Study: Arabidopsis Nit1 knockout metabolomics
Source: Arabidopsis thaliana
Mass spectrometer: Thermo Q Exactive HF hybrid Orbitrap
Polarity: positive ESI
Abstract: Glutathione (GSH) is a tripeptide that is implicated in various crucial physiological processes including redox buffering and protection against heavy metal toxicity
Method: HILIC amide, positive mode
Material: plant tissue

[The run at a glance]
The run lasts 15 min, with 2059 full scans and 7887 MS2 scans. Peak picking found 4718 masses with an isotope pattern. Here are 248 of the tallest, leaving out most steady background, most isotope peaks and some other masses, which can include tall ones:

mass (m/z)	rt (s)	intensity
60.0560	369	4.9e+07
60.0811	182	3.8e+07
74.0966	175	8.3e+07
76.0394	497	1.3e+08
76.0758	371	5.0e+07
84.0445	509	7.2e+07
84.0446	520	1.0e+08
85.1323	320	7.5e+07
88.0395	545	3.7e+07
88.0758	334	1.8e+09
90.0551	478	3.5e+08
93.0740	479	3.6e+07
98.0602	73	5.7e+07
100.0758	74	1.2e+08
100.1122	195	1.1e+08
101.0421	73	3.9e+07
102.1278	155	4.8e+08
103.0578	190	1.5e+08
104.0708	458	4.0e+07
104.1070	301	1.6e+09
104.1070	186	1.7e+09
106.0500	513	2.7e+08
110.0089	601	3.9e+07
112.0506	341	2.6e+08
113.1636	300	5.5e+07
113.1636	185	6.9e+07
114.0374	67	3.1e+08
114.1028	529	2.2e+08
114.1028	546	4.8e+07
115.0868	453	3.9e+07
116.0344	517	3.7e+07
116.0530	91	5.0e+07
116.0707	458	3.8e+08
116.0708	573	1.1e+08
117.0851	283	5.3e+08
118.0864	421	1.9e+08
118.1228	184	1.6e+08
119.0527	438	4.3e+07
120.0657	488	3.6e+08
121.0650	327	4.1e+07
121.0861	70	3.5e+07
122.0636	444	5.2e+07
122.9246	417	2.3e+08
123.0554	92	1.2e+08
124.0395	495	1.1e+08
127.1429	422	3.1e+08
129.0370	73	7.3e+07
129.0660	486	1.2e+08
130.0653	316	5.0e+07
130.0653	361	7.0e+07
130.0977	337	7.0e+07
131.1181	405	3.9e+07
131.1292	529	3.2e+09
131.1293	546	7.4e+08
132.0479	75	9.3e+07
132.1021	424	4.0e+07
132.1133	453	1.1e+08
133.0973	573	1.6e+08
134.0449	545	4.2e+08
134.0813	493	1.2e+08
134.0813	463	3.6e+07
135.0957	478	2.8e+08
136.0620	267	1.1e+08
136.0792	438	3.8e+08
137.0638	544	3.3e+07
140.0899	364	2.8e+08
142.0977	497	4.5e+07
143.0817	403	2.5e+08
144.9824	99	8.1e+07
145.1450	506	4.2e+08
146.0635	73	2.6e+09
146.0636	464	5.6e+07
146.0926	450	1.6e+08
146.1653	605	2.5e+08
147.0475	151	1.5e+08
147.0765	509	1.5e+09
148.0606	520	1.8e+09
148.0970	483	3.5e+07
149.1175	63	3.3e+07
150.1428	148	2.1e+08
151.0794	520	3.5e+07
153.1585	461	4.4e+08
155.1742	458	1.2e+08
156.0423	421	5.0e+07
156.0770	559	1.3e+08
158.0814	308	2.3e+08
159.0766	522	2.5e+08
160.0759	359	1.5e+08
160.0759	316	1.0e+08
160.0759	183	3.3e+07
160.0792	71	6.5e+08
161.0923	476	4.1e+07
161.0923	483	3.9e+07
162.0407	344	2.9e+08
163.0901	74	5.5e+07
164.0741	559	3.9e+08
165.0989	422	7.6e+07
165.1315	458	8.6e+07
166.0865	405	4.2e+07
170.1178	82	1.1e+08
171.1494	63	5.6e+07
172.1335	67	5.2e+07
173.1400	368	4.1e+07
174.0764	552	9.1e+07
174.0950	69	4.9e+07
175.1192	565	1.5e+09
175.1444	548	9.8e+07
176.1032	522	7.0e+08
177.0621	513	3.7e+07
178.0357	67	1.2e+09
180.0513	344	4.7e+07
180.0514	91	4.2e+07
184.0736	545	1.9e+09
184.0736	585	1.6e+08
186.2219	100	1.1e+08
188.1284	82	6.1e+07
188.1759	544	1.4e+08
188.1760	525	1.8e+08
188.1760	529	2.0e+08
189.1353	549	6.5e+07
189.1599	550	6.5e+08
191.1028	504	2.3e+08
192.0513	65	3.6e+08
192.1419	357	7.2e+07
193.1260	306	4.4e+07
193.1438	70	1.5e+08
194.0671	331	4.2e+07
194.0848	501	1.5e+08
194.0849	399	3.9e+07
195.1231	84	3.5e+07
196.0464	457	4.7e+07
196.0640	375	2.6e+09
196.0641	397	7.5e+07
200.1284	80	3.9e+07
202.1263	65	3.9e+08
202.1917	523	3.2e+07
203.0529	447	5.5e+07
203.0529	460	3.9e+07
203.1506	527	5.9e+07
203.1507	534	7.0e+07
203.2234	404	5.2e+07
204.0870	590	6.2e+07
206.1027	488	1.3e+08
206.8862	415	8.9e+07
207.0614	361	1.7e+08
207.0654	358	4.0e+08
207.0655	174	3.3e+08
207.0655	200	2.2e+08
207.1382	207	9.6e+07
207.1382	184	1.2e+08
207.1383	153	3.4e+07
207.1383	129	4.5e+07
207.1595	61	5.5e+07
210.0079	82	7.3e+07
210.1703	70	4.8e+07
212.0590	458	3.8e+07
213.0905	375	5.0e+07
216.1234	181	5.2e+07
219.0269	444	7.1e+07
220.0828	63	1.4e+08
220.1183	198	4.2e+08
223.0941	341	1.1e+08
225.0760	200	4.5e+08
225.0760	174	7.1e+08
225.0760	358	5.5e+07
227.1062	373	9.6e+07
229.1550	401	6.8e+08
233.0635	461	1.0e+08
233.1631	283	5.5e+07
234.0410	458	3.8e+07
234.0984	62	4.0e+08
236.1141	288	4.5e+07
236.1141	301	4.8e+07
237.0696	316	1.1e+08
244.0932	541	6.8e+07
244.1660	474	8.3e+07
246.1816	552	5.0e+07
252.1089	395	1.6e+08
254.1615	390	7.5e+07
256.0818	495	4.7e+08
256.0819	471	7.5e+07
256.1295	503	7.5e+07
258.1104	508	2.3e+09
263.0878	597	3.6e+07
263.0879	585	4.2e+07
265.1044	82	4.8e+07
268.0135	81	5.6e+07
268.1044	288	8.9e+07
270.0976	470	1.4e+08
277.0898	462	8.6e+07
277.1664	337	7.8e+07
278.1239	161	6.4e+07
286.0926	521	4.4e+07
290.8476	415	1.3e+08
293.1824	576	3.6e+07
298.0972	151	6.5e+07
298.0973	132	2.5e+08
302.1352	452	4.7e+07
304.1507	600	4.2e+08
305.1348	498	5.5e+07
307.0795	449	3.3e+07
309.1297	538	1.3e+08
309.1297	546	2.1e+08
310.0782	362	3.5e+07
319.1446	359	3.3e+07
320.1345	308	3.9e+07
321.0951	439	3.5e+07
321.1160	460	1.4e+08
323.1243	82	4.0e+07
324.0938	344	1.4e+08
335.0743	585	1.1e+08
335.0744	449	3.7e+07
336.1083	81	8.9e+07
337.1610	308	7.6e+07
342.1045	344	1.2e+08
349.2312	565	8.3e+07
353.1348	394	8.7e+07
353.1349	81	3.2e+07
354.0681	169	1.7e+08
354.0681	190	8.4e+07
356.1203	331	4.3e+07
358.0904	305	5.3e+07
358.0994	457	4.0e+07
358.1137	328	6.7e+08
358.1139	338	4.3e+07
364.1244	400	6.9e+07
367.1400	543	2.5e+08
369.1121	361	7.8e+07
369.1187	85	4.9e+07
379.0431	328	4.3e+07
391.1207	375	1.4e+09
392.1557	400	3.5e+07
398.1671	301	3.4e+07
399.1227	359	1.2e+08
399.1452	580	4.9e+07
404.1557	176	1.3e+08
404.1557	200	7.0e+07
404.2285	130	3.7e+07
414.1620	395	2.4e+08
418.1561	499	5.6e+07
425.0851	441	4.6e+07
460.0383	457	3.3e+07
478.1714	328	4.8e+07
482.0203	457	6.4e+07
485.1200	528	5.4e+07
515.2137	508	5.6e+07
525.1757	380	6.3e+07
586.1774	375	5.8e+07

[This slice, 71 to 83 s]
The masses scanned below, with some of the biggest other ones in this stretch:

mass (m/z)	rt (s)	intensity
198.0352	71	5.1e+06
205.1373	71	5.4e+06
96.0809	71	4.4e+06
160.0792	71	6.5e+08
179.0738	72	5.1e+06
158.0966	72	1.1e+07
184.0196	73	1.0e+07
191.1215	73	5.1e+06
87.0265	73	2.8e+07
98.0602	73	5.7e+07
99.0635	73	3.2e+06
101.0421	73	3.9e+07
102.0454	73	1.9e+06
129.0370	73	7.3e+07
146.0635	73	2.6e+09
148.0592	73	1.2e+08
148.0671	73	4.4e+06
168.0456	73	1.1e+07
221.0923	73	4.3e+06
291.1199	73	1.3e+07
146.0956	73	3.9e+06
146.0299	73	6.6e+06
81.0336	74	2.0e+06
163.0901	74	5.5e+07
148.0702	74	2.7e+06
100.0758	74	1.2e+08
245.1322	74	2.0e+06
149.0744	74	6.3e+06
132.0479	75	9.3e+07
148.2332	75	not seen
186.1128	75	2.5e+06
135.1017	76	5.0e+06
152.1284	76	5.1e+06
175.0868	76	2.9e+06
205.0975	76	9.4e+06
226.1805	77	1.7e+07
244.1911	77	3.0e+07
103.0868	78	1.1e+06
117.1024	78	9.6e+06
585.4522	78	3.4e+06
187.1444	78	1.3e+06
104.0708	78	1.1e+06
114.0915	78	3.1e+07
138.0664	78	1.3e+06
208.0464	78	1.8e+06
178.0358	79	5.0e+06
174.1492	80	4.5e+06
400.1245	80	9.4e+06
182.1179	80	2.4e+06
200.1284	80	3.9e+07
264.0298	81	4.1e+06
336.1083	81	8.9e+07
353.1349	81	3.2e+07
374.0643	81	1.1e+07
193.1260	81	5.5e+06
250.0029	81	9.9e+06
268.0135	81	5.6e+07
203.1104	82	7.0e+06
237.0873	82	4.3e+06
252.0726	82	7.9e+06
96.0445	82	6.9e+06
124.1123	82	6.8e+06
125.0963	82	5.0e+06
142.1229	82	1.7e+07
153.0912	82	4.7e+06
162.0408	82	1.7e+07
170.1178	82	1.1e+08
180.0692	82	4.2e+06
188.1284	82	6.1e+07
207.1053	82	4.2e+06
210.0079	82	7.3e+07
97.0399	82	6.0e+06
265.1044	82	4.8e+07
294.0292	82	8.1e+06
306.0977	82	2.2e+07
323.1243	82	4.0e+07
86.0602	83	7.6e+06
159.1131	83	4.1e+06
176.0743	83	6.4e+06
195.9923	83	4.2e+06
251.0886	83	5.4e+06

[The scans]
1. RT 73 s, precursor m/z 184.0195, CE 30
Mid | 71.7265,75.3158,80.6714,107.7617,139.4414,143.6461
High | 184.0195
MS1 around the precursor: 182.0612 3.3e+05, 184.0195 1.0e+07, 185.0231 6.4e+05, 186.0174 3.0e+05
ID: The ion is C6H11KNOS+. Another ion of the same compound would help confirm this.

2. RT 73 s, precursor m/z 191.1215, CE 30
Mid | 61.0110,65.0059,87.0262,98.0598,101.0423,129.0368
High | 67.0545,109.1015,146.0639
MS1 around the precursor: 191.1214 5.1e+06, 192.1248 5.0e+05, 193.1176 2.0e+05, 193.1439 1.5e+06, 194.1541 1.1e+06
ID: Tentative composition C8H19N2OS+. Another ion of the same compound would help confirm this. Estimated probability 0.88.
Fragment ions: m/z 146.0639 C6H12NOS+ (C2H7N lost); m/z 109.1015 C8H13+; m/z 101.0423 C5H9S+ (C3H10N2O lost); m/z 98.0598 C5H8NO+; m/z 87.0262 C4H7S+; m/z 67.0545 C5H7+; m/z 65.0059 CH5OS+; m/z 61.0110 C2H5S+

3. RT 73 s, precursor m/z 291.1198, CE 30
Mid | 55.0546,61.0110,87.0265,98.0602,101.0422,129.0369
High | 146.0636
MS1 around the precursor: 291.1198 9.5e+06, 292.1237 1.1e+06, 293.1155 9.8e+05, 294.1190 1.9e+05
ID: Elutes with scan 1, and the two masses fit one molecule, C6H11NOS, as [M+K]+ there and [2M+H]+ here. That would make the ion C12H23N2O2S2+.
Fragment ions: m/z 146.0636 C6H12NOS+; m/z 129.0369 C6H9OS+; m/z 101.0422 C5H9S+; m/z 98.0602 C5H8NO+; m/z 87.0265 C4H7S+; m/z 61.0110 C2H5S+; m/z 55.0546 C4H7+

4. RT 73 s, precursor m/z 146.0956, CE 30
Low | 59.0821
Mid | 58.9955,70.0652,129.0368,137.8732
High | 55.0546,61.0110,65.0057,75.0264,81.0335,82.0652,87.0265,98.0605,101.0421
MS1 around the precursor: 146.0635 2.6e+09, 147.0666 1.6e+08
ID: Fragments with one fitting formula: 82.0652 C5H8N+, 70.0652 C4H8N+, 55.0546 C4H7+. The spectrum may be mixed.

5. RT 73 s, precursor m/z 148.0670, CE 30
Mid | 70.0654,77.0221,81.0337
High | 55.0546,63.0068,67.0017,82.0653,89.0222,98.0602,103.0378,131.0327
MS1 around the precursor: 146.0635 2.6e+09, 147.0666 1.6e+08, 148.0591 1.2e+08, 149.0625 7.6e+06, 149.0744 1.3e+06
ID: Fragments with one fitting formula: 70.0654 C4H8N+. The spectrum may be mixed.

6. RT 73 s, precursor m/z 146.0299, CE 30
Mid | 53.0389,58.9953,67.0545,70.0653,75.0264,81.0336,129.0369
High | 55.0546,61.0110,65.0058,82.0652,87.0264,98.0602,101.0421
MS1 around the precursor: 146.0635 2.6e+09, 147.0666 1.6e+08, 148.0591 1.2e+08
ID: No annotation. The spectrum may be mixed.

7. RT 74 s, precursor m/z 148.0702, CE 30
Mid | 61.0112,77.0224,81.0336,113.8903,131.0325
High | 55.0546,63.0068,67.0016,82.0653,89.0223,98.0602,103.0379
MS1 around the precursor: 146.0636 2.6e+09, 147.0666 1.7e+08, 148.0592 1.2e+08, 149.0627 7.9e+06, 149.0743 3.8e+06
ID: Fragments with one fitting formula: 82.0653 C5H8N+. The spectrum may be mixed.

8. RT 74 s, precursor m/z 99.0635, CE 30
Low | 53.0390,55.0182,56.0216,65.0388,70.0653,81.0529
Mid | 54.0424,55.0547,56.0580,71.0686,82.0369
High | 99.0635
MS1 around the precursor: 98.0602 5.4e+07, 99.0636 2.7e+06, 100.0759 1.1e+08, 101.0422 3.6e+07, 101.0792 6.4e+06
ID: The ion is C5H8NO+. The selected precursor is its M+1 isotope peak.

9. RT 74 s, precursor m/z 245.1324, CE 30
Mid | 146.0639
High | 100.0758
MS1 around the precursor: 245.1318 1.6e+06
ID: Tentative composition C11H21N2O2S+. Estimated probability 0.56.
Fragment ions: m/z 146.0639 C6H12NOS+ (C5H9NO lost); m/z 100.0758 C5H10NO+

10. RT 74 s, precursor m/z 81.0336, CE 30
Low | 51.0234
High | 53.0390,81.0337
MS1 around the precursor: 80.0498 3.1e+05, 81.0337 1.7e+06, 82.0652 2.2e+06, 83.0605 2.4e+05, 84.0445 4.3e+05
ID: The ion is C5H5O+. Estimated probability 1.00.
Fragment ions: m/z 81.0337 C5H5O+ precursor; m/z 53.0390 C4H5+ (CO lost); m/z 51.0234 C4H3+ (CH2O lost)

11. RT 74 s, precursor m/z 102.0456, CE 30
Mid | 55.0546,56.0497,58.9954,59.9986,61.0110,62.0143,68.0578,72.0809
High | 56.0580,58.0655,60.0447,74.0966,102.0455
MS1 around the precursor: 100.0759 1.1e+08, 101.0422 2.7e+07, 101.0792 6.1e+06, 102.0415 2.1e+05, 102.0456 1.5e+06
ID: No annotation. The spectrum may be mixed.

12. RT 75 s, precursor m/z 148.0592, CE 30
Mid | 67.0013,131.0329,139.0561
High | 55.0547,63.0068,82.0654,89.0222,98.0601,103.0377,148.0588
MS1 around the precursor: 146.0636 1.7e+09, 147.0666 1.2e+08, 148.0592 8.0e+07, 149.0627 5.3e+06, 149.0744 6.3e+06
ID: Losses from the precursor: NH3 to 131.0329, CH3NO to 103.0377. Fragments with one fitting formula: 98.0601 C5H8NO+, 82.0654 C5H8N+.

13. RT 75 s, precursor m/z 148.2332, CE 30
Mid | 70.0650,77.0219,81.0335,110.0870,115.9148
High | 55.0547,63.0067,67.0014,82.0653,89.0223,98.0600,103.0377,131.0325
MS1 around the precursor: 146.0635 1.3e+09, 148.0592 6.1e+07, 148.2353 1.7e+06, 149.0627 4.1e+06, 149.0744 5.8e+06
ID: Unassigned. The spectrum may be mixed.

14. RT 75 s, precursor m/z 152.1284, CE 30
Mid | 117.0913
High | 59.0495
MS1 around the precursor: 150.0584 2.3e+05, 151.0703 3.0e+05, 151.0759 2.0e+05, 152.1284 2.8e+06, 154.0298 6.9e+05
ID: C6H18NO3+; most likely C6H14O3 as [M+NH4]+. No structure assigned. Estimated probability 0.98. Class: Organooxygen compounds.
Structure candidates for C6H14O3 [M+NH4]+, most likely first: 1,1'-oxydi-2-propanol, CC(O)COCC(C)O, p=0.06; poly(propylene glycol) macromolecule, CC(O)COC(C)CO, p=0.05; other, p=0.89
Fragment ions: m/z 117.0913 C6H13O2+ (H2O + NH3 lost); m/z 59.0495 C3H7O+

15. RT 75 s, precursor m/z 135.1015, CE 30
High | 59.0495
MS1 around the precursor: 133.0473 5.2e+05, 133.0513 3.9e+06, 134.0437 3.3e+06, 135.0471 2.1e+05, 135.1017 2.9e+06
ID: Appears at about the same time as scan 14, and the two masses fit one molecule, C6H14O3, as [M+NH4]+ there and [M+H]+ here. The ion is then C6H15O3+.
Structure candidates for C6H14O3 [M+H]+, most likely first: 1,2,6-Hexanetriol, OCCCCC(O)CO, p=0.16; Diglyme, COCCOCCOC, p=0.10; poly(propylene glycol) macromolecule, CC(O)COC(C)CO, p=0.06; other, p=0.68
Fragment ions: m/z 59.0495 C3H7O+ (C3H8O2 lost)

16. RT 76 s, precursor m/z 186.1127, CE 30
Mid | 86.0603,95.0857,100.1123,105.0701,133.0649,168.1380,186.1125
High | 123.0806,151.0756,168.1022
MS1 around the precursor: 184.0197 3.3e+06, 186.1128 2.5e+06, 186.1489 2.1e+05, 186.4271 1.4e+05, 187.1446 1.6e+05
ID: The ion is C9H16NO3+. Estimated probability 1.00.
Fragment ions: m/z 186.1125 C9H16NO3+ precursor; m/z 168.1022 C9H14NO2+ (H2O lost); m/z 151.0756 C9H11O2+ (H2O + NH3 lost); m/z 133.0649 C9H9O+ (2 H2O + NH3 lost); m/z 123.0806 C8H11O+ (CH5NO2 lost); m/z 105.0701 C8H9+; m/z 100.1123 C6H14N+ (C3H2O3 lost); m/z 95.0857 C7H11+ (C2H5NO3 lost); m/z 86.0603 C4H8NO+

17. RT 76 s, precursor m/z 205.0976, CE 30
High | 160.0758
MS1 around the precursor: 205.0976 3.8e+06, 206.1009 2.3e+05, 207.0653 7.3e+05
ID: C11H13N2O2+; most likely C11H12N2O2 as [M+H]+. No structure assigned. Estimated probability 0.96.
Fragment ions: m/z 160.0758 C10H10NO+ (CH3NO lost)

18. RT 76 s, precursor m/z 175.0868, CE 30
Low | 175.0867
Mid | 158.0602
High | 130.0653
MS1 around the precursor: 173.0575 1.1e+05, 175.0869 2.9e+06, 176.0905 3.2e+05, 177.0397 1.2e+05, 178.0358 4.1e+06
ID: C10H11N2O+; most likely C10H10N2O as [M+H]+. No structure assigned. Estimated probability 0.99. Class: Indoles and derivatives.
Fragment ions: m/z 175.0867 C10H11N2O+ precursor; m/z 158.0602 C10H8NO+ (NH3 lost); m/z 130.0653 C9H8N+ (CH3NO lost)

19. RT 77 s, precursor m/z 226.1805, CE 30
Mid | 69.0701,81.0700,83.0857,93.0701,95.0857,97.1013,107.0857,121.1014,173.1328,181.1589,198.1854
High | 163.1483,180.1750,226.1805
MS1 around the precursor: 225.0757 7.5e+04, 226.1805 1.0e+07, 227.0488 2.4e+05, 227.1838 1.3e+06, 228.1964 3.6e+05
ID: The ion is C13H24NO2+. Estimated probability 1.00.
Fragment ions: m/z 226.1805 C13H24NO2+ precursor; m/z 198.1854 C12H24NO+ (CO lost); m/z 181.1589 C12H21O+ (CH3NO lost); m/z 180.1750 C12H22N+ (CH2O2 lost); m/z 173.1328 C13H17+ (2 H2O + NH3 lost); m/z 163.1483 C12H19+ (CH5NO2 lost); m/z 121.1014 C9H13+; m/z 107.0857 C8H11+; m/z 97.1013 C7H13+; m/z 95.0857 C7H11+; m/z 93.0701 C7H9+; m/z 83.0857 C6H11+; m/z 81.0700 C6H9+; m/z 69.0701 C5H9+

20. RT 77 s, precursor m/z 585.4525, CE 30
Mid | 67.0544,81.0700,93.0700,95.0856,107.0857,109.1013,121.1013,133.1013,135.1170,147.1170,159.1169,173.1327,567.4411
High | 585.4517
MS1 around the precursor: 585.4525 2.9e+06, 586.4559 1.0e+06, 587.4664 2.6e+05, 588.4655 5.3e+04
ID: The ion is C37H61O5+. Estimated probability 0.96.
Fragment ions: m/z 585.4517 C37H61O5+ precursor; m/z 567.4411 C37H59O4+ (H2O lost); m/z 173.1327 C13H17+; m/z 159.1169 C12H15+; m/z 147.1170 C11H15+; m/z 135.1170 C10H15+; m/z 133.1013 C10H13+; m/z 121.1013 C9H13+; m/z 109.1013 C8H13+; m/z 107.0857 C8H11+; m/z 95.0856 C7H11+; m/z 93.0700 C7H9+; m/z 81.0700 C6H9+; m/z 67.0544 C5H7+

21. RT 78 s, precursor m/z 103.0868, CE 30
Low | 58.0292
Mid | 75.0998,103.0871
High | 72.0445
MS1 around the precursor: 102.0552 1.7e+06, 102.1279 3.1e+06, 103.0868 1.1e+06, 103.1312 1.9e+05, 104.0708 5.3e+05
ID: C4H11N2O+; most likely C4H10N2O as [M+H]+. No structure assigned. Estimated probability 0.98. Class: Organic carbonic acids and derivatives.
Structure candidates for C4H10N2O [M+H]+, most likely first: Trimethylurea, CNC(=O)N(C)C, p=0.22; other, p=0.78
Fragment ions: m/z 103.0871 C4H11N2O+ precursor; m/z 72.0445 C3H6NO+ (CH5N lost); m/z 58.0292 C2H4NO+ (C2H7N lost)

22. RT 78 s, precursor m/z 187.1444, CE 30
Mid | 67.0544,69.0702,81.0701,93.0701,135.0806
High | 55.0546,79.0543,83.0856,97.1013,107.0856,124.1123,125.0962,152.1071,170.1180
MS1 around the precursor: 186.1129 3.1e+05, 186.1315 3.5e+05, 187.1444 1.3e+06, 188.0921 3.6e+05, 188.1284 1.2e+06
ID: The ion is C9H19N2O2+. Estimated probability 1.00.
Fragment ions: m/z 170.1180 C9H16NO2+ (NH3 lost); m/z 152.1071 C9H14NO+ (H2O + NH3 lost); m/z 125.0962 C8H13O+ (CH6N2O lost); m/z 124.1123 C8H14N+ (CH5NO2 lost); m/z 107.0856 C8H11+; m/z 97.1013 C7H13+ (C2H6N2O2 lost); m/z 93.0701 C7H9+; m/z 83.0856 C6H11+; m/z 81.0701 C6H9+; m/z 79.0543 C6H7+; m/z 69.0702 C5H9+; m/z 67.0544 C5H7+; m/z 55.0546 C4H7+

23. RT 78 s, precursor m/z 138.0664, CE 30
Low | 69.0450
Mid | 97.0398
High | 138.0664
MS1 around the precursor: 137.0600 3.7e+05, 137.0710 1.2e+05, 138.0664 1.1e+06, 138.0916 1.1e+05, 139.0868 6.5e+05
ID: The ion is C6H8N3O+. Estimated probability 1.00.
Fragment ions: m/z 138.0664 C6H8N3O+ precursor; m/z 97.0398 C4H5N2O+ (C2H3N lost); m/z 69.0450 C3H5N2+ (C3H3NO lost)

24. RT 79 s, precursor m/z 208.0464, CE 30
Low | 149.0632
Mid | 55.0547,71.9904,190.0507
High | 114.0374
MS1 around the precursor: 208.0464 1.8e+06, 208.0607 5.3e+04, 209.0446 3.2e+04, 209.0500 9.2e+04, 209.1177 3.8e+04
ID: C7H14NO2S2+; most likely C7H13NO2S2 as [M+H]+. No structure assigned. Estimated probability 0.94.
Structure candidates for C7H13NO2S2 [M+H]+, most likely first: [O-][S+](CCO)CCCCN=C=S (in silico), p=0.12; CCS(=O)(=O)CCCCN=C=S (in silico), p=0.05; other, p=0.83
Fragment ions: m/z 149.0632 C6H13O2S+ (CHNS lost); m/z 114.0374 C5H8NS+ (C2H6O2S lost); m/z 71.9904 C2H2NS+; m/z 55.0547 C4H7+

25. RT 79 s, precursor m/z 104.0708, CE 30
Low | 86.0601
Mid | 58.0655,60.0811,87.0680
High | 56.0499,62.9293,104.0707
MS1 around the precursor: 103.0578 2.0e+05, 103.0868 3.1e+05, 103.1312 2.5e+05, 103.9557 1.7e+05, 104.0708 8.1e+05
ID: C4H10NO2+; most likely C4H9NO2 as [M+H]+. No structure assigned.

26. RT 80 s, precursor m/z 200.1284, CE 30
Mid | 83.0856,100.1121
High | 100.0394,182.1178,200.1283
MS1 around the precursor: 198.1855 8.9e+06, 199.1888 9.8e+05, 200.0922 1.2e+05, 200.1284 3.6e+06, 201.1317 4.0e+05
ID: Likely 4-(cyclohexylamino)-4-oxobutanoic acid, O=C(O)CCC(=O)NC1CCCCC1 (C10H17NO3, [M+H]+). Estimated probability 0.72. Class: Fatty Acyls.
Structure candidates for C10H17NO3 [M+H]+, most likely first: 4-(cyclohexylamino)-4-oxobutanoic acid, O=C(O)CCC(=O)NC1CCCCC1, p=0.72; other, p=0.28
Fragment ions: m/z 200.1283 C10H18NO3+ precursor; m/z 182.1178 C10H16NO2+ (H2O lost); m/z 100.1121 C6H14N+; m/z 100.0394 C4H6NO2+; m/z 83.0856 C6H11+

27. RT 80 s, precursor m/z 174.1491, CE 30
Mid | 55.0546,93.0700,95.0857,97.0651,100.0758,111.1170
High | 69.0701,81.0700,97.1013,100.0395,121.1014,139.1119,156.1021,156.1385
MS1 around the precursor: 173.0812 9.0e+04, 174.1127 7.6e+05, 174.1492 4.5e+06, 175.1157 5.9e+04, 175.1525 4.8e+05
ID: The ion is C9H20NO2+. Estimated probability 1.00. Class: Fatty Acyls.
Fragment ions: m/z 156.1385 C9H18NO+ (H2O lost); m/z 139.1119 C9H15O+ (H2O + NH3 lost); m/z 121.1014 C9H13+ (2 H2O + NH3 lost); m/z 111.1170 C8H15+ (CH5NO2 lost); m/z 100.0758 C5H10NO+ (C4H10O lost); m/z 97.1013 C7H13+ (C2H7NO2 lost); m/z 97.0651 C6H9O+; m/z 95.0857 C7H11+; m/z 93.0700 C7H9+; m/z 81.0700 C6H9+; m/z 69.0701 C5H9+; m/z 55.0546 C4H7+

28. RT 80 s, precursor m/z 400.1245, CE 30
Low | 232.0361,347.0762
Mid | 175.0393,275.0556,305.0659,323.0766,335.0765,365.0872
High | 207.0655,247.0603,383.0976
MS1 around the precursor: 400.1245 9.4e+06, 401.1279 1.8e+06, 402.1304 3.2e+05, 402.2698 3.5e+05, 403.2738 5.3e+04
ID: C17H22NO10+; most likely C17H18O10 as [M+NH4]+. No structure assigned. Estimated probability 0.93.
Fragment ions: m/z 383.0976 C17H19O10+ (NH3 lost); m/z 365.0872 C17H17O9+ (H2O + NH3 lost); m/z 347.0762 C17H15O8+ (2 H2O + NH3 lost); m/z 335.0765 C16H15O8+; m/z 323.0766 C15H15O8+ (C2H7NO2 lost); m/z 305.0659 C15H13O7+; m/z 275.0556 C14H11O6+; m/z 247.0603 C13H11O5+; m/z 207.0655 C11H11O4+; m/z 175.0393 C10H7O3+

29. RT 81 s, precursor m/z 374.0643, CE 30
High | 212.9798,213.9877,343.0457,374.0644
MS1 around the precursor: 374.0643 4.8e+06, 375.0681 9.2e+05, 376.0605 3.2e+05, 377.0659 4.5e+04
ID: The ion is C16H17KNO7+. Another ion of the same compound would help confirm this. Estimated probability 0.98.
Fragment ions: m/z 374.0644 C16H17KNO7+ precursor; m/z 343.0457 C15H14KNO6+•; m/z 212.9798 C6H6KO6+

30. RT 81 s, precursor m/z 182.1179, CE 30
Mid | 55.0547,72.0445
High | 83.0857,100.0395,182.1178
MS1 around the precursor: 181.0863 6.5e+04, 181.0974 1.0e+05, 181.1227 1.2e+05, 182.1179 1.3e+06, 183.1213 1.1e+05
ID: Comes out with scan 26, and the two masses fit one molecule, C10H17NO3, as [M+H]+ there and [M+H-H2O]+ here. That would make the ion C10H16NO2+.
Fragment ions: m/z 182.1178 C10H16NO2+ precursor; m/z 100.0395 C4H6NO2+ (C6H10 lost); m/z 83.0857 C6H11+ (C4H5NO2 lost); m/z 72.0445 C3H6NO+; m/z 55.0547 C4H7+

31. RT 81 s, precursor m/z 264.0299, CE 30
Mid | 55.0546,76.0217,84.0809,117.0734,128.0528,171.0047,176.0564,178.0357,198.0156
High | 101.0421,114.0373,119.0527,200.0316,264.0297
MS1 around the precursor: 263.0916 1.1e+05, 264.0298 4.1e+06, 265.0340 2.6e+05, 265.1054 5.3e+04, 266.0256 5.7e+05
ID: Fragments with one fitting formula: 84.0809 C5H10N+, 55.0546 C4H7+.

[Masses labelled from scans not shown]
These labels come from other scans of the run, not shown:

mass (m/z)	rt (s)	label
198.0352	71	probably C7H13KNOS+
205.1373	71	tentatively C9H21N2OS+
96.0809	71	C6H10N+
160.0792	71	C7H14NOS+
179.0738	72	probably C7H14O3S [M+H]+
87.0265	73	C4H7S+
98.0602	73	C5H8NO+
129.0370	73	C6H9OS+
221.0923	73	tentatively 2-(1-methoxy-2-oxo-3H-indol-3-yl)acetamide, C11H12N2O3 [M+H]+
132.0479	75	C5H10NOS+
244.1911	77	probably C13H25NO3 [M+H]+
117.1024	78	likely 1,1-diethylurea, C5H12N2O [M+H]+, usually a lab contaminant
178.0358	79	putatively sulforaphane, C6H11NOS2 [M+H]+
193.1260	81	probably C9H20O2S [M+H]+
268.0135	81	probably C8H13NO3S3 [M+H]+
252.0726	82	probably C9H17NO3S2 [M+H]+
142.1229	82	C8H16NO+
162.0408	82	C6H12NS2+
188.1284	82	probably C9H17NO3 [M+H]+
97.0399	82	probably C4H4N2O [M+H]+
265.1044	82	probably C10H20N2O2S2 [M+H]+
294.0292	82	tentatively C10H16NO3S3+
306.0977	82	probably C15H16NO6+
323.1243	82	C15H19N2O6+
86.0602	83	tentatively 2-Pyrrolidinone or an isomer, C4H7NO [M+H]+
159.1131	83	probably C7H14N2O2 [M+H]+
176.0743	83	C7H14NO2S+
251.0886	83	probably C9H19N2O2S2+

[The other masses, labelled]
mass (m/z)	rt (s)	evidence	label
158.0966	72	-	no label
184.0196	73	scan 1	probably C6H11KNOS+, which with 146.0635, 168.0456, 163.0901 and 291.1199 fits [M+K]+ of C6H11NOS
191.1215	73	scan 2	tentatively C8H19N2OS+
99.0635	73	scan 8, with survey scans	probably an isotope peak of 98.0602
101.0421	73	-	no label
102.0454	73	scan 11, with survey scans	probably an isotope peak of 101.0421
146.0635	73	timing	probably [M+H]+ of the molecule that gives 184.0196 (C6H11NOS)
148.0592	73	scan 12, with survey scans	probably an isotope peak of 146.0635
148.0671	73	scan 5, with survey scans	probably an isotope peak of 146.0635
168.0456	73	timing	probably [M+Na]+ of the molecule that gives 184.0196 (C6H11NOS)
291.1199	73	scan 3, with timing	probably [2M+H]+ of the molecule that gives 184.0196 (C6H11NOS)
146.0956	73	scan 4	no label
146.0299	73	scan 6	no label
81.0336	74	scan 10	C5H5O+
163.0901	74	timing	probably [M+NH4]+ of the molecule that gives 184.0196 (C6H11NOS)
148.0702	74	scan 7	no label
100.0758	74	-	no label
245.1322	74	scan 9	tentatively C11H21N2O2S+
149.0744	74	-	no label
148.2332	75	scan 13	no label
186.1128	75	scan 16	C9H16NO3+
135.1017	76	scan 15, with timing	probably [M+H]+ of the molecule that gives 152.1284 (C6H14O3)
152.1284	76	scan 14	probably C6H14O3 [M+NH4]+
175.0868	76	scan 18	probably C10H10N2O [M+H]+
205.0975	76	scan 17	probably C11H12N2O2 [M+H]+
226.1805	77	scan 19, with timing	probably [M+H-H2O]+ of the molecule that gives 244.1911 (C13H25NO3)
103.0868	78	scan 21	probably C4H10N2O [M+H]+
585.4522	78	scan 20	C37H61O5+
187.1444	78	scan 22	C9H19N2O2+
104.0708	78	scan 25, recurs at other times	probably C4H9NO2 [M+H]+ (perhaps background, or a peak's tail)
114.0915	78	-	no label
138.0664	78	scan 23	C6H8N3O+
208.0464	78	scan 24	probably C7H13NO2S2 [M+H]+
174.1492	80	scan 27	C9H20NO2+
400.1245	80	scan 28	probably C17H18O10 [M+NH4]+
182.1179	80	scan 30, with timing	probably [M+H-H2O]+ of the molecule that gives 200.1284 (likely 4-(cyclohexylamino)-4-oxobutanoic acid)
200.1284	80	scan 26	likely 4-(cyclohexylamino)-4-oxobutanoic acid, C10H17NO3 [M+H]+
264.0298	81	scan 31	no label
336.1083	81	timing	probably [M+H]+ of the molecule that gives 374.0643 (C16H17NO7)
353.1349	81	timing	probably [M+NH4]+ of the molecule that gives 374.0643 (C16H17NO7)
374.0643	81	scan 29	probably C16H17KNO7+, which with 336.1083 and 353.1349 fits [M+K]+ of C16H17NO7
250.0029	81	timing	probably [M+H-H2O]+ of the molecule that gives 268.0135 (C8H13NO3S3)
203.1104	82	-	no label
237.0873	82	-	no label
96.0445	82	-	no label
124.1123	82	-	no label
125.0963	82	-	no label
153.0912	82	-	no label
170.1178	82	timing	probably [M+H-H2O]+ of the molecule that gives 188.1284 (C9H17NO3)
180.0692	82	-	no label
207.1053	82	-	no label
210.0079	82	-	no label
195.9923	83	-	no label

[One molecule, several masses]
- At 73 s, 5 masses probably come from one molecule, C6H11NOS: 184.0196 [M+K]+, 146.0635 [M+H]+, 168.0456 [M+Na]+, 163.0901 [M+NH4]+ and 291.1199 [2M+H]+.
- At 76 s, 2 masses probably come from one molecule, C6H14O3: 152.1284 [M+NH4]+ and 135.1017 [M+H]+.
- At 77 s, 2 masses probably come from one molecule, C13H25NO3: 244.1911 [M+H]+ and 226.1805 [M+H-H2O]+.
- At 80 s, 2 masses probably come from one molecule, likely 4-(cyclohexylamino)-4-oxobutanoic acid (C10H17NO3): 200.1284 [M+H]+ and 182.1179 [M+H-H2O]+.
- At 81 s, 3 masses probably come from one molecule, C16H17NO7: 374.0643 [M+K]+, 336.1083 [M+H]+ and 353.1349 [M+NH4]+.
- At 81 s, 2 masses probably come from one molecule, C8H13NO3S3: 268.0135 [M+H]+ and 250.0029 [M+H-H2O]+.
- At 82 s, 2 masses probably come from one molecule, C9H17NO3: 188.1284 [M+H]+ and 170.1178 [M+H-H2O]+.